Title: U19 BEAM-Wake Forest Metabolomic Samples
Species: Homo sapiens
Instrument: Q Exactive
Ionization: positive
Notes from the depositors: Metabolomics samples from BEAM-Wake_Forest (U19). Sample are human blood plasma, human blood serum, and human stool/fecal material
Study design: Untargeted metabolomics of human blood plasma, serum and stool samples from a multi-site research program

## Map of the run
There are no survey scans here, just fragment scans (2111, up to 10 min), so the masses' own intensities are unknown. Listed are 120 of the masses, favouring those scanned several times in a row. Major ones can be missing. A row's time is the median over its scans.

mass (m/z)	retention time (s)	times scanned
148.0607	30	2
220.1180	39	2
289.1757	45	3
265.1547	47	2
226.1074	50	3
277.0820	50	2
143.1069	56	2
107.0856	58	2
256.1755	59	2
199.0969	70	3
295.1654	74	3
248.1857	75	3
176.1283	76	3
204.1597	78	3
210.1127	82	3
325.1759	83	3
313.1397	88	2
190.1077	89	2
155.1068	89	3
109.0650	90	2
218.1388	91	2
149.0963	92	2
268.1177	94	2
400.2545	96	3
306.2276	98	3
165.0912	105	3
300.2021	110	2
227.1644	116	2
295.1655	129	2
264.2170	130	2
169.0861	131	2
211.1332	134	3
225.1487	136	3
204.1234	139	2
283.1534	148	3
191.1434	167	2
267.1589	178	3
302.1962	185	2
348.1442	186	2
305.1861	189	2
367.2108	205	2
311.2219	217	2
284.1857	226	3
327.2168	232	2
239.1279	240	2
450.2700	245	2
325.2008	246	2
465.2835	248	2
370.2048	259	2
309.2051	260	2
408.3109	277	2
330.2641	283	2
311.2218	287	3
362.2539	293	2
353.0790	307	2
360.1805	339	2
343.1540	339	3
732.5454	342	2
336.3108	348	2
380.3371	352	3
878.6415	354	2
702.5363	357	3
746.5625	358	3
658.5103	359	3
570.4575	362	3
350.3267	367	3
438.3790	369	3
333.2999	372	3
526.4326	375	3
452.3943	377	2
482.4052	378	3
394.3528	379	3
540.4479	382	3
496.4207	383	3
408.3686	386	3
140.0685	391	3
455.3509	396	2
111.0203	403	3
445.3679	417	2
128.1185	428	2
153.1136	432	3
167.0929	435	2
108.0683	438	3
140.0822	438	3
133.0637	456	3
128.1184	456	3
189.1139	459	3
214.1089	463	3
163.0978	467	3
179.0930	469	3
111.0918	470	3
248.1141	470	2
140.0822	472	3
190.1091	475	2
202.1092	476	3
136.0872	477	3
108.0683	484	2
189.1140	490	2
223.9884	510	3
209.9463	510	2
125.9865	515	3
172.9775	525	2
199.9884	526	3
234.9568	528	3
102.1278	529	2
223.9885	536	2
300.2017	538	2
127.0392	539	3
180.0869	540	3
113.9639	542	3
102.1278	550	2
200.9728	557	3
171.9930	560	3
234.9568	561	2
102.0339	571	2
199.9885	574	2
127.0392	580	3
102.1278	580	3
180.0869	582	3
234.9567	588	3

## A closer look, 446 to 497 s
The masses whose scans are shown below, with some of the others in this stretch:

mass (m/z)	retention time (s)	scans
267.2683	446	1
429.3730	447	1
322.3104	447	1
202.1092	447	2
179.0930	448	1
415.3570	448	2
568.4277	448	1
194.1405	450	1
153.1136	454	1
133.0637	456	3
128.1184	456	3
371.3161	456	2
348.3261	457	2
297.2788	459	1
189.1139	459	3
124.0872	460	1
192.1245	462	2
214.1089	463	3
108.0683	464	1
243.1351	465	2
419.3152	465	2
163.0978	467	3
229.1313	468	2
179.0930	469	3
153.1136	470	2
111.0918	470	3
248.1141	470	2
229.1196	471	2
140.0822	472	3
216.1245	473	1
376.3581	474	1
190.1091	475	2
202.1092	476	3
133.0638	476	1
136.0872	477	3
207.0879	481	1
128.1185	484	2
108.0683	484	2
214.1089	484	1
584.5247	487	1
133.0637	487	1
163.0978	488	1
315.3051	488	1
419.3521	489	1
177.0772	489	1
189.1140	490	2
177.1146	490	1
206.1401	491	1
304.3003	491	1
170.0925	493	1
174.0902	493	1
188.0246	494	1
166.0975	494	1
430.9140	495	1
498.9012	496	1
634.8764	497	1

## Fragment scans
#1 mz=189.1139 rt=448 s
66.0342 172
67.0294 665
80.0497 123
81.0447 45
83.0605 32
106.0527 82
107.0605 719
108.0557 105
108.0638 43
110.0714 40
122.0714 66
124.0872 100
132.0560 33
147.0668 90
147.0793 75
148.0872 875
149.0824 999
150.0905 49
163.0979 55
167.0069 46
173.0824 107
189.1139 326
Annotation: The ion is C10H13N4+. Confidence 0.97.
Peak assignments:
- 189.1139: C10H13N4+ (precursor)
- 173.0824: C9H9N4+ (loss of CH4)
- 163.0979: C8H11N4+ (loss of C2H2)
- 149.0824: C7H9N4+ (loss of C3H4)
- 148.0872: C8H10N3+ (loss of C2H3N)
- 147.0668: C7H7N4+ (loss of C3H6)
- 124.0872: C6H10N3+ (loss of C4H3N)
- 122.0714: C6H8N3+ (loss of C4H5N)
- 110.0714: C5H8N3+ (loss of C5H5N)
- 108.0557: C5H6N3+ (loss of C5H7N)
- 107.0605: C6H7N2+ (loss of C4H6N2)
- 81.0447: C4H5N2+
- 80.0497: C5H6N+
- 67.0294: C3H3N2+
- 66.0342: C4H4N+

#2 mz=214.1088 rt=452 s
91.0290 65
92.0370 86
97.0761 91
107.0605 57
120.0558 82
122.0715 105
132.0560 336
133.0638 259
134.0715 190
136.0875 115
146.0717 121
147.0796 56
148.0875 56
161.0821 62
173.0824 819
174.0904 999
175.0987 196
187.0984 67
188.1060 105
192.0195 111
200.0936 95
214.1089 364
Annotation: The ion is C11H12N5+. Confidence 0.96.
Peak assignments:
- 214.1089: C11H12N5+ (precursor)
- 200.0936: C10H10N5+ (loss of CH2)
- 188.1060: C10H12N4+•
- 187.0984: C10H11N4+ (loss of HCN)
- 175.0987: C9H11N4+ (loss of C2HN)
- 174.0904: C9H10N4+•
- 173.0824: C9H9N4+ (loss of C2H3N)
- 161.0821: C8H9N4+ (loss of C3H3N)
- 148.0875: C8H10N3+ (loss of C3H2N2)
- 146.0717: C8H8N3+ (loss of C3H4N2)
- 136.0875: C7H10N3+ (loss of C4H2N2)
- 134.0715: C7H8N3+ (loss of C4H4N2)
- 133.0638: C7H7N3+•
- 132.0560: C7H6N3+ (loss of C4H6N2)
- 122.0715: C6H8N3+ (loss of C5H4N2)
- 120.0558: C6H6N3+ (loss of C5H6N2)
- 107.0605: C6H7N2+
- 97.0761: C5H9N2+
- 91.0290: C5H3N2+

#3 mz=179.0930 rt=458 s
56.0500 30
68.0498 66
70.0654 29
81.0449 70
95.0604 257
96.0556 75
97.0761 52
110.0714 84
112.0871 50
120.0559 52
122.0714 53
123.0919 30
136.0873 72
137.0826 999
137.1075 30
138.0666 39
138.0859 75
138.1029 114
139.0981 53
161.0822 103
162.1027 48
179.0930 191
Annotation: The ion is C8H11N4O+. Confidence 0.96.
Peak assignments:
- 179.0930: C8H11N4O+ (precursor)
- 161.0822: C8H9N4+ (loss of H2O)
- 137.0826: C6H9N4+ (loss of C2H2O)
- 136.0873: C7H10N3+ (loss of HNCO)
- 122.0714: C6H8N3+ (loss of C2H3NO)
- 120.0559: C6H6N3+ (loss of C2H5NO)
- 112.0871: C5H10N3+ (loss of C3HNO)
- 110.0714: C5H8N3+ (loss of C3H3NO)
- 97.0761: C5H9N2+ (loss of C3H2N2O)
- 96.0556: C4H6N3+ (loss of C4H5NO)
- 95.0604: C5H7N2+ (loss of C3H4N2O)
- 81.0449: C4H5N2+ (loss of C4H6N2O)
- 68.0498: C4H6N+

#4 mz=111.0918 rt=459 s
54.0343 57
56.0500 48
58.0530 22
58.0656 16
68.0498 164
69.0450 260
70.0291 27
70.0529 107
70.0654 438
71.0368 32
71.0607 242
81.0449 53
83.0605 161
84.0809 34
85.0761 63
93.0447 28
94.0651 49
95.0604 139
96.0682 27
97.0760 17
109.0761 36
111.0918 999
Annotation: The ion is C6H11N2+. Confidence 1.00.
Peak assignments:
- 111.0918: C6H11N2+ (precursor)
- 95.0604: C5H7N2+ (loss of CH4)
- 94.0651: C6H8N+ (loss of NH3)
- 85.0761: C4H9N2+ (loss of C2H2)
- 84.0809: C5H10N+ (loss of HCN)
- 83.0605: C4H7N2+ (loss of C2H4)
- 81.0449: C4H5N2+ (loss of C2H6)
- 71.0607: C3H7N2+ (loss of C3H4)
- 70.0654: C4H8N+ (loss of C2H3N)
- 69.0450: C3H5N2+ (loss of C3H6)
- 68.0498: C4H6N+ (loss of C2H5N)
- 56.0500: C3H6N+ (loss of C3H5N)
- 54.0343: C3H4N+ (loss of C3H7N)

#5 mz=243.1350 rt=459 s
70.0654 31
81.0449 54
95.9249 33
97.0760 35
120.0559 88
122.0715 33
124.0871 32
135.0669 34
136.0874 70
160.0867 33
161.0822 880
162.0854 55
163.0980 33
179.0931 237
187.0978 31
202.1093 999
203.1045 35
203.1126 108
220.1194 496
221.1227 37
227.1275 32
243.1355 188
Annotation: The ion is C12H15N6+. This ion alone may not settle the call. Confidence 0.95.
Peak assignments:
- 243.1355: C12H15N6+ (precursor)
- 202.1093: C10H12N5+ (loss of C2H3N)
- 161.0822: C8H9N4+ (loss of C4H6N2)
- 136.0874: C7H10N3+
- 120.0559: C6H6N3+
- 81.0449: C4H5N2+

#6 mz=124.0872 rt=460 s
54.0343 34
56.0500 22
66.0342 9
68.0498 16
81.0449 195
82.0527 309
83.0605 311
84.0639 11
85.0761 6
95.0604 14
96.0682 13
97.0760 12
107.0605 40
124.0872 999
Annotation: The ion is C6H10N3+. Confidence 1.00.
Peak assignments:
- 124.0872: C6H10N3+ (precursor)
- 107.0605: C6H7N2+ (loss of NH3)
- 95.0604: C5H7N2+ (loss of CH3N)
- 83.0605: C4H7N2+ (loss of C2H3N)
- 81.0449: C4H5N2+ (loss of C2H5N)
- 68.0498: C4H6N+ (loss of C2H4N2)
- 56.0500: C3H6N+ (loss of C3H4N2)
- 54.0343: C3H4N+ (loss of C3H6N2)

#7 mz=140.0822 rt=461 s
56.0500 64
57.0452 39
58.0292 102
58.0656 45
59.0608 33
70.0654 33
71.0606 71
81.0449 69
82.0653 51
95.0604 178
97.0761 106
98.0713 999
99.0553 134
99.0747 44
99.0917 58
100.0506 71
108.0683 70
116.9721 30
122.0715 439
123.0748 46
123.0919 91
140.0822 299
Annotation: The ion is C6H10N3O+. Confidence 0.99.
Peak assignments:
- 140.0822: C6H10N3O+ (precursor)
- 122.0715: C6H8N3+ (loss of H2O)
- 100.0506: C3H6N3O+ (loss of C3H4)
- 99.0553: C4H7N2O+ (loss of C2H3N)
- 98.0713: C4H8N3+ (loss of C2H2O)
- 97.0761: C5H9N2+ (loss of HNCO)
- 95.0604: C5H7N2+ (loss of CH3NO)
- 82.0653: C5H8N+ (loss of CH2N2O)
- 81.0449: C4H5N2+ (loss of C2H5NO)
- 71.0606: C3H7N2+ (loss of C3H3NO)
- 58.0656: C3H8N+ (loss of C3H2N2O)
- 58.0292: C2H4NO+ (loss of C4H6N2)
- 56.0500: C3H6N+ (loss of C3H4N2O)

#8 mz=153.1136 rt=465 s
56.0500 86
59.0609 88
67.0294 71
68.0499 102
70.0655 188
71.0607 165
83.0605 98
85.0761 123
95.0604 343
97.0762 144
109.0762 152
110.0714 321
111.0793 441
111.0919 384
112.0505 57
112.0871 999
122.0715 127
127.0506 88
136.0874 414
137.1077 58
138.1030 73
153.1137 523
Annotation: The ion is C7H13N4+. Confidence 0.98.
Peak assignments:
- 153.1137: C7H13N4+ (precursor)
- 136.0874: C7H10N3+ (loss of NH3)
- 122.0715: C6H8N3+ (loss of CH5N)
- 112.0871: C5H10N3+ (loss of C2H3N)
- 111.0919: C6H11N2+ (loss of CH2N2)
- 110.0714: C5H8N3+ (loss of C2H5N)
- 109.0762: C6H9N2+ (loss of CH4N2)
- 97.0762: C5H9N2+ (loss of C2H4N2)
- 95.0604: C5H7N2+ (loss of C2H6N2)
- 85.0761: C4H9N2+ (loss of C3H4N2)
- 83.0605: C4H7N2+ (loss of C3H6N2)
- 71.0607: C3H7N2+ (loss of C4H6N2)
- 70.0655: C4H8N+ (loss of C3H5N3)
- 68.0499: C4H6N+ (loss of C3H7N3)
- 67.0294: C3H3N2+ (loss of C4H10N2)
- 59.0609: C2H7N2+ (loss of C5H6N2)
- 56.0500: C3H6N+ (loss of C4H7N3)

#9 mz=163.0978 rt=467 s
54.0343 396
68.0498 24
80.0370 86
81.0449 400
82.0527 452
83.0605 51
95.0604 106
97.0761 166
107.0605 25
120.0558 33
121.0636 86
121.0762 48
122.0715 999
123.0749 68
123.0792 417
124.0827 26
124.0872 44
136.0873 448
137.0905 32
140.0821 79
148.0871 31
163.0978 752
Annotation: The ion is C8H11N4+. Confidence 1.00.
Peak assignments:
- 163.0978: C8H11N4+ (precursor)
- 136.0873: C7H10N3+ (loss of HCN)
- 124.0872: C6H10N3+ (loss of C2HN)
- 123.0792: C6H9N3+•
- 122.0715: C6H8N3+ (loss of C2H3N)
- 121.0762: C7H9N2+ (loss of CH2N2)
- 97.0761: C5H9N2+ (loss of C3H2N2)
- 95.0604: C5H7N2+ (loss of C3H4N2)
- 83.0605: C4H7N2+ (loss of C4H4N2)
- 81.0449: C4H5N2+ (loss of C4H6N2)
- 54.0343: C3H4N+

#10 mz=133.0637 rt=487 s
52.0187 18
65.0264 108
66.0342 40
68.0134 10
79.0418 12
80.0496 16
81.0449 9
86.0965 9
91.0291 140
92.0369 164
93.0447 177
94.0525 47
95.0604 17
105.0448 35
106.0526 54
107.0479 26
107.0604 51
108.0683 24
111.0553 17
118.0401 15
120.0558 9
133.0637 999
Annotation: Mass differences fit HCN to 106.0526. Small ions: 118.0401 C6H4N3+, 105.0448 C6H5N2+, 93.0447 C5H5N2+, 91.0291 C5H3N2+, 86.0965 C5H12N+, 66.0342 C4H4N+. Formula: undetermined. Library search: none.

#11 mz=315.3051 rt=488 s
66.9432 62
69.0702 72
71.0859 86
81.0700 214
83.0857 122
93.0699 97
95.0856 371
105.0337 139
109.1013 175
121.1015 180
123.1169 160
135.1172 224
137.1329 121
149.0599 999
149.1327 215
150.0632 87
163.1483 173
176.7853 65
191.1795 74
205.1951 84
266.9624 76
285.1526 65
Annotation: Ion formula probably C23H39+. This scan alone may not settle the call. Confidence 0.87.
Peak assignments:
- 205.1951: C15H25+
- 191.1795: C14H23+
- 163.1483: C12H19+
- 149.1327: C11H17+
- 137.1329: C10H17+
- 135.1172: C10H15+
- 123.1169: C9H15+
- 121.1015: C9H13+
- 109.1013: C8H13+
- 95.0856: C7H11+
- 93.0699: C7H9+
- 83.0857: C6H11+
- 81.0700: C6H9+
- 71.0859: C5H11+
- 69.0702: C5H9+

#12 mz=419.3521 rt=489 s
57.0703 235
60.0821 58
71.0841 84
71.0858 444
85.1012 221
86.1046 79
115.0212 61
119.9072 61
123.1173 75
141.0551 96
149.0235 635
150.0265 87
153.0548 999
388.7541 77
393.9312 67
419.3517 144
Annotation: Ion formula probably C27H47O3+. Confidence 0.82.
Peak assignments:
- 419.3517: C27H47O3+ (precursor)
- 153.0548: C8H9O3+
- 141.0551: C7H9O3+
- 123.1173: C9H15+
- 85.1012: C6H13+
- 71.0858: C5H11+
- 57.0703: C4H9+

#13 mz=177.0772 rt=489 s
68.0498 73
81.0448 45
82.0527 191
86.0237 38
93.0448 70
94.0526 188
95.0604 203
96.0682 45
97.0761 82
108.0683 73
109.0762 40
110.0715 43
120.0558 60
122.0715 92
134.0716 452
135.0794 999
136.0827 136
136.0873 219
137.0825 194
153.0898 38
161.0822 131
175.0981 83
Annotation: Ion formula probably C8H9N4O+. Confidence 0.85.
Peak assignments:
- 135.0794: C7H9N3+•
- 134.0716: C7H8N3+ (loss of HNCO)
- 122.0715: C6H8N3+ (loss of C2HNO)
- 120.0558: C6H6N3+ (loss of C2H3NO)
- 110.0715: C5H8N3+ (loss of C3HNO)
- 95.0604: C5H7N2+ (loss of C3H2N2O)
- 94.0526: C5H6N2+•
- 93.0448: C5H5N2+ (loss of C3H4N2O)
- 81.0448: C4H5N2+ (loss of C4H4N2O)
- 68.0498: C4H6N+

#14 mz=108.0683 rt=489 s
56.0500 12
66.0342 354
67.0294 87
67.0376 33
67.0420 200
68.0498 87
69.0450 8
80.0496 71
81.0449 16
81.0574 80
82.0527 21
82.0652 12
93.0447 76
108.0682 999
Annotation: Mass differences fit HCN to 81.0574. Small ions: 93.0447 C5H5N2+, 80.0496 C5H6N+, 68.0498 C4H6N+, 67.0294 C3H3N2+, 66.0342 C4H4N+. Formula: undetermined. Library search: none.

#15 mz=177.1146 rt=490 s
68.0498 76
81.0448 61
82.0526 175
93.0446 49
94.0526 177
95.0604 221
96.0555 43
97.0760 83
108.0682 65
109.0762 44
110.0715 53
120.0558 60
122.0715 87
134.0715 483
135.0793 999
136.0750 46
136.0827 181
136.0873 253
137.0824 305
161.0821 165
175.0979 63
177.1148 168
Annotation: Small ions: 161.0821 C8H9N4+, 137.0824 C6H9N4+, 136.0873 C7H10N3+, 134.0715 C7H8N3+, 122.0715 C6H8N3+, 120.0558 C6H6N3+, 110.0715 C5H8N3+, 97.0760 C5H9N2+, 95.0604 C5H7N2+, 81.0448 C4H5N2+, 68.0498 C4H6N+. Formula: undetermined. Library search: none.

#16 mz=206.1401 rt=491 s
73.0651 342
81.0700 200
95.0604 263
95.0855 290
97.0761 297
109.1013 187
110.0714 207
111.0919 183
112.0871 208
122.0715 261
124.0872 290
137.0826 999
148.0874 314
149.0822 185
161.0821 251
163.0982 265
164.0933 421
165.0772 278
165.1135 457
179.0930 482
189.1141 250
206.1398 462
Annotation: Ion formula probably C10H16N5+. Confidence 0.68.
Peak assignments:
- 206.1398: C10H16N5+ (precursor)
- 189.1141: C10H13N4+ (loss of NH3)
- 165.1135: C8H13N4+ (loss of C2H3N)
- 164.0933: C7H10N5+ (loss of C3H6)
- 163.0982: C8H11N4+ (loss of C2H5N)
- 161.0821: C8H9N4+ (loss of C2H7N)
- 149.0822: C7H9N4+ (loss of C3H7N)
- 148.0874: C8H10N3+ (loss of C2H6N2)
- 137.0826: C6H9N4+ (loss of C4H7N)
- 124.0872: C6H10N3+ (loss of C4H6N2)
- 122.0715: C6H8N3+ (loss of C4H8N2)
- 112.0871: C5H10N3+ (loss of C5H6N2)
- 111.0919: C6H11N2+ (loss of C4H5N3)
- 110.0714: C5H8N3+ (loss of C5H8N2)
- 97.0761: C5H9N2+
- 95.0855: C7H11+
- 95.0604: C5H7N2+
- 81.0700: C6H9+

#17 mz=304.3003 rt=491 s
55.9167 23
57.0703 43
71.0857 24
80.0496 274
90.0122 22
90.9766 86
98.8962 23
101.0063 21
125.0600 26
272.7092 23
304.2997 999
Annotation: [M]+ of C21H38N; probably Cetylpyridinium, CCCCCCCCCCCCCCCC[n+]1ccccc1 or a near isomer. Confidence 0.83. Likely class: Pyridines and derivatives.
Structure candidates for C21H38N [M]+, most likely first:
- 0.46 Cetylpyridinium, CCCCCCCCCCCCCCCC[n+]1ccccc1
- 0.54 something else
Peak assignments:
- 304.2997: C21H38N+ (precursor)
- 80.0496: C5H6N+
- 71.0857: C5H11+
- 57.0703: C4H9+

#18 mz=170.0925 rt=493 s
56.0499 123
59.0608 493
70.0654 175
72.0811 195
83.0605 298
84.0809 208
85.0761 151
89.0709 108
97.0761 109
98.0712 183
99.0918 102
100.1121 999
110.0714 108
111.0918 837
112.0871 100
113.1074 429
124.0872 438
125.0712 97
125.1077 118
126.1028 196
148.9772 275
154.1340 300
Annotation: Ion C7H12N3O2+, likely [M+H]+ of C7H11N3O2; structure open. Confidence 0.78.
Structure candidates, most likely first:
- 0.06 1-Methyl-L-histidine, Cn1cnc(CC(N)C(=O)O)c1 as [M+H]+
- 0.06 3-methylhistidine, C[n+]1c[nH]cc1CC(N)C(=O)O as [M+H]+
- 0.04 2-(1H-imidazol-5-ylmethylamino)propanoic acid, CC(NCc1cnc[nH]1)C(=O)O as [M+H]+
- 0.84 something else
Peak assignments:
- 126.1028: C6H12N3+ (loss of CO2)
- 125.0712: C6H9N2O+ (loss of CH3NO)
- 124.0872: C6H10N3+ (loss of CH2O2)
- 112.0871: C5H10N3+ (loss of C2H2O2)
- 111.0918: C6H11N2+ (loss of CHNO2)
- 110.0714: C5H8N3+ (loss of C2H4O2)
- 99.0918: C5H11N2+ (loss of C2HNO2)
- 98.0712: C4H8N3+ (loss of C3H4O2)
- 97.0761: C5H9N2+ (loss of C2H3NO2)
- 89.0709: C3H9N2O+ (loss of C4H3NO)
- 85.0761: C4H9N2+ (loss of C3H3NO2)
- 84.0809: C5H10N+ (loss of C2H2N2O2)
- 83.0605: C4H7N2+ (loss of C3H5NO2)
- 72.0811: C4H10N+ (loss of C3H2N2O2)
- 70.0654: C4H8N+
- 59.0608: C2H7N2+
- 56.0499: C3H6N+

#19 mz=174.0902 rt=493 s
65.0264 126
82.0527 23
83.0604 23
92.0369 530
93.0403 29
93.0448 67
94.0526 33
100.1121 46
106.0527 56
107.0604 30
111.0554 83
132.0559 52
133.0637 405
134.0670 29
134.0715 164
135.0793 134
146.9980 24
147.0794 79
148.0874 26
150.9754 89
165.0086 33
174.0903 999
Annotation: Mass differences fit HCN to 147.0794. Small ions: 134.0715 C7H8N3+, 132.0559 C7H6N3+, 107.0604 C6H7N2+, 100.1121 C6H14N+. Formula: undetermined. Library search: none.

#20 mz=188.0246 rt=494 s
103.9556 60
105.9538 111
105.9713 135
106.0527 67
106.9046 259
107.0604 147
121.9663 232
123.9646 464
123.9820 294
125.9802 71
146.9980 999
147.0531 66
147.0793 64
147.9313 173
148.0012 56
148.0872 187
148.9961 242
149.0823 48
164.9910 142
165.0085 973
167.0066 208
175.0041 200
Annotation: Likely iron adduct ion: FeC5H12N2O2+. Confidence 0.65.

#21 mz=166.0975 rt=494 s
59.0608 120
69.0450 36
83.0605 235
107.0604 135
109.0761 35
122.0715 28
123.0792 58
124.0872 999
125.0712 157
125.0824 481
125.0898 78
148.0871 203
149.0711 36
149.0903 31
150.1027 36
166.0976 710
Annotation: Ion C8H12N3O+, likely [M+H]+ of C8H11N3O; structure open. Confidence 0.90.
Structure candidates for C8H11N3O [M+H]+, most likely first:
- 0.09 N-(2,5-dimethylpyrimidin-4-yl)acetamide, CC(=O)Nc1nc(C)ncc1C (in silico)
- 0.04 CC(=O)Nc1cnc(C)nc1C (in silico)
- 0.04 CC(=O)Nc1nc(C)cnc1C (in silico)
- 0.83 something else
Peak assignments:
- 166.0976: C8H12N3O+ (precursor)
- 148.0871: C8H10N3+ (loss of H2O)
- 125.0712: C6H9N2O+ (loss of C2H3N)
- 124.0872: C6H10N3+ (loss of C2H2O)
- 107.0604: C6H7N2+ (loss of C2H5NO)
- 83.0605: C4H7N2+ (loss of C4H5NO)
- 59.0608: C2H7N2+

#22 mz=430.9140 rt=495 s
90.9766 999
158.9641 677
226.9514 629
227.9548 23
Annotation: Reads as salt cluster ion. Confidence 0.84.

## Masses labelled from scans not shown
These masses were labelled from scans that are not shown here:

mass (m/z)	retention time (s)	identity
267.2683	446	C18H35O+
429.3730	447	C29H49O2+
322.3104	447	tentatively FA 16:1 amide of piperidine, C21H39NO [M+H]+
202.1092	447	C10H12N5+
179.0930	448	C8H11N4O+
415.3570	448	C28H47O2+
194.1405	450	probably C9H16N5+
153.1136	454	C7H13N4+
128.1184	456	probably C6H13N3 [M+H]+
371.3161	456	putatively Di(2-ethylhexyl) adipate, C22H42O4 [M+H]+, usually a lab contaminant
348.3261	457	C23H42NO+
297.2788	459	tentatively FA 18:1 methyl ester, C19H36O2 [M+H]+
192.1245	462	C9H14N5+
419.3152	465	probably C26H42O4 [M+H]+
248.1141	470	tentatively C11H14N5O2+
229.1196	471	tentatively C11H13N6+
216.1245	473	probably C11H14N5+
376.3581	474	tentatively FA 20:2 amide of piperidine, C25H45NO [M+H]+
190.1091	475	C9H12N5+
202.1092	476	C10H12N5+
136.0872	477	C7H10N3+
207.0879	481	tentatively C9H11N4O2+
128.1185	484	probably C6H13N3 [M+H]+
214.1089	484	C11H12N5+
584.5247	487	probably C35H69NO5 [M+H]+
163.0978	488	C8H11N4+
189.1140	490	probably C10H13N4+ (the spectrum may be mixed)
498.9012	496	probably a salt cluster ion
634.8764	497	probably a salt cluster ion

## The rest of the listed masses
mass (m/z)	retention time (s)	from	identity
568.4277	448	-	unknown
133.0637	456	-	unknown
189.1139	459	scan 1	C10H13N4+
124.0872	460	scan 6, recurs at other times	C6H10N3+ (perhaps background, or a peak's tail)
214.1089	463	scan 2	C11H12N5+
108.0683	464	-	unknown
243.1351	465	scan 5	probably C12H15N6+
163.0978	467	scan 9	C8H11N4+
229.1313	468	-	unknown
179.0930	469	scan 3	C8H11N4O+
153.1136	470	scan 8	C7H13N4+
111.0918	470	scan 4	C6H11N2+
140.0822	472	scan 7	C6H10N3O+
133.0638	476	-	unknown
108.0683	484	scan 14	unknown
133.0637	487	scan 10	unknown
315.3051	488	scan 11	tentatively C23H39+
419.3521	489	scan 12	tentatively C27H47O3+
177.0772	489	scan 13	tentatively C8H9N4O+
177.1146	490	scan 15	unknown
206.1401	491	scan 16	tentatively C10H16N5+
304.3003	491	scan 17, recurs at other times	likely Cetylpyridinium or an isomer, C21H38N [M]+, usually a lab contaminant (perhaps background, or a peak's tail)
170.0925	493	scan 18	probably C7H11N3O2 [M+H]+
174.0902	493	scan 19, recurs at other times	unknown (perhaps background, or a peak's tail)
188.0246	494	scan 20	probably an iron adduct ion
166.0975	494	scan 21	probably C8H11N3O [M+H]+
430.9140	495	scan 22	probably a salt cluster ion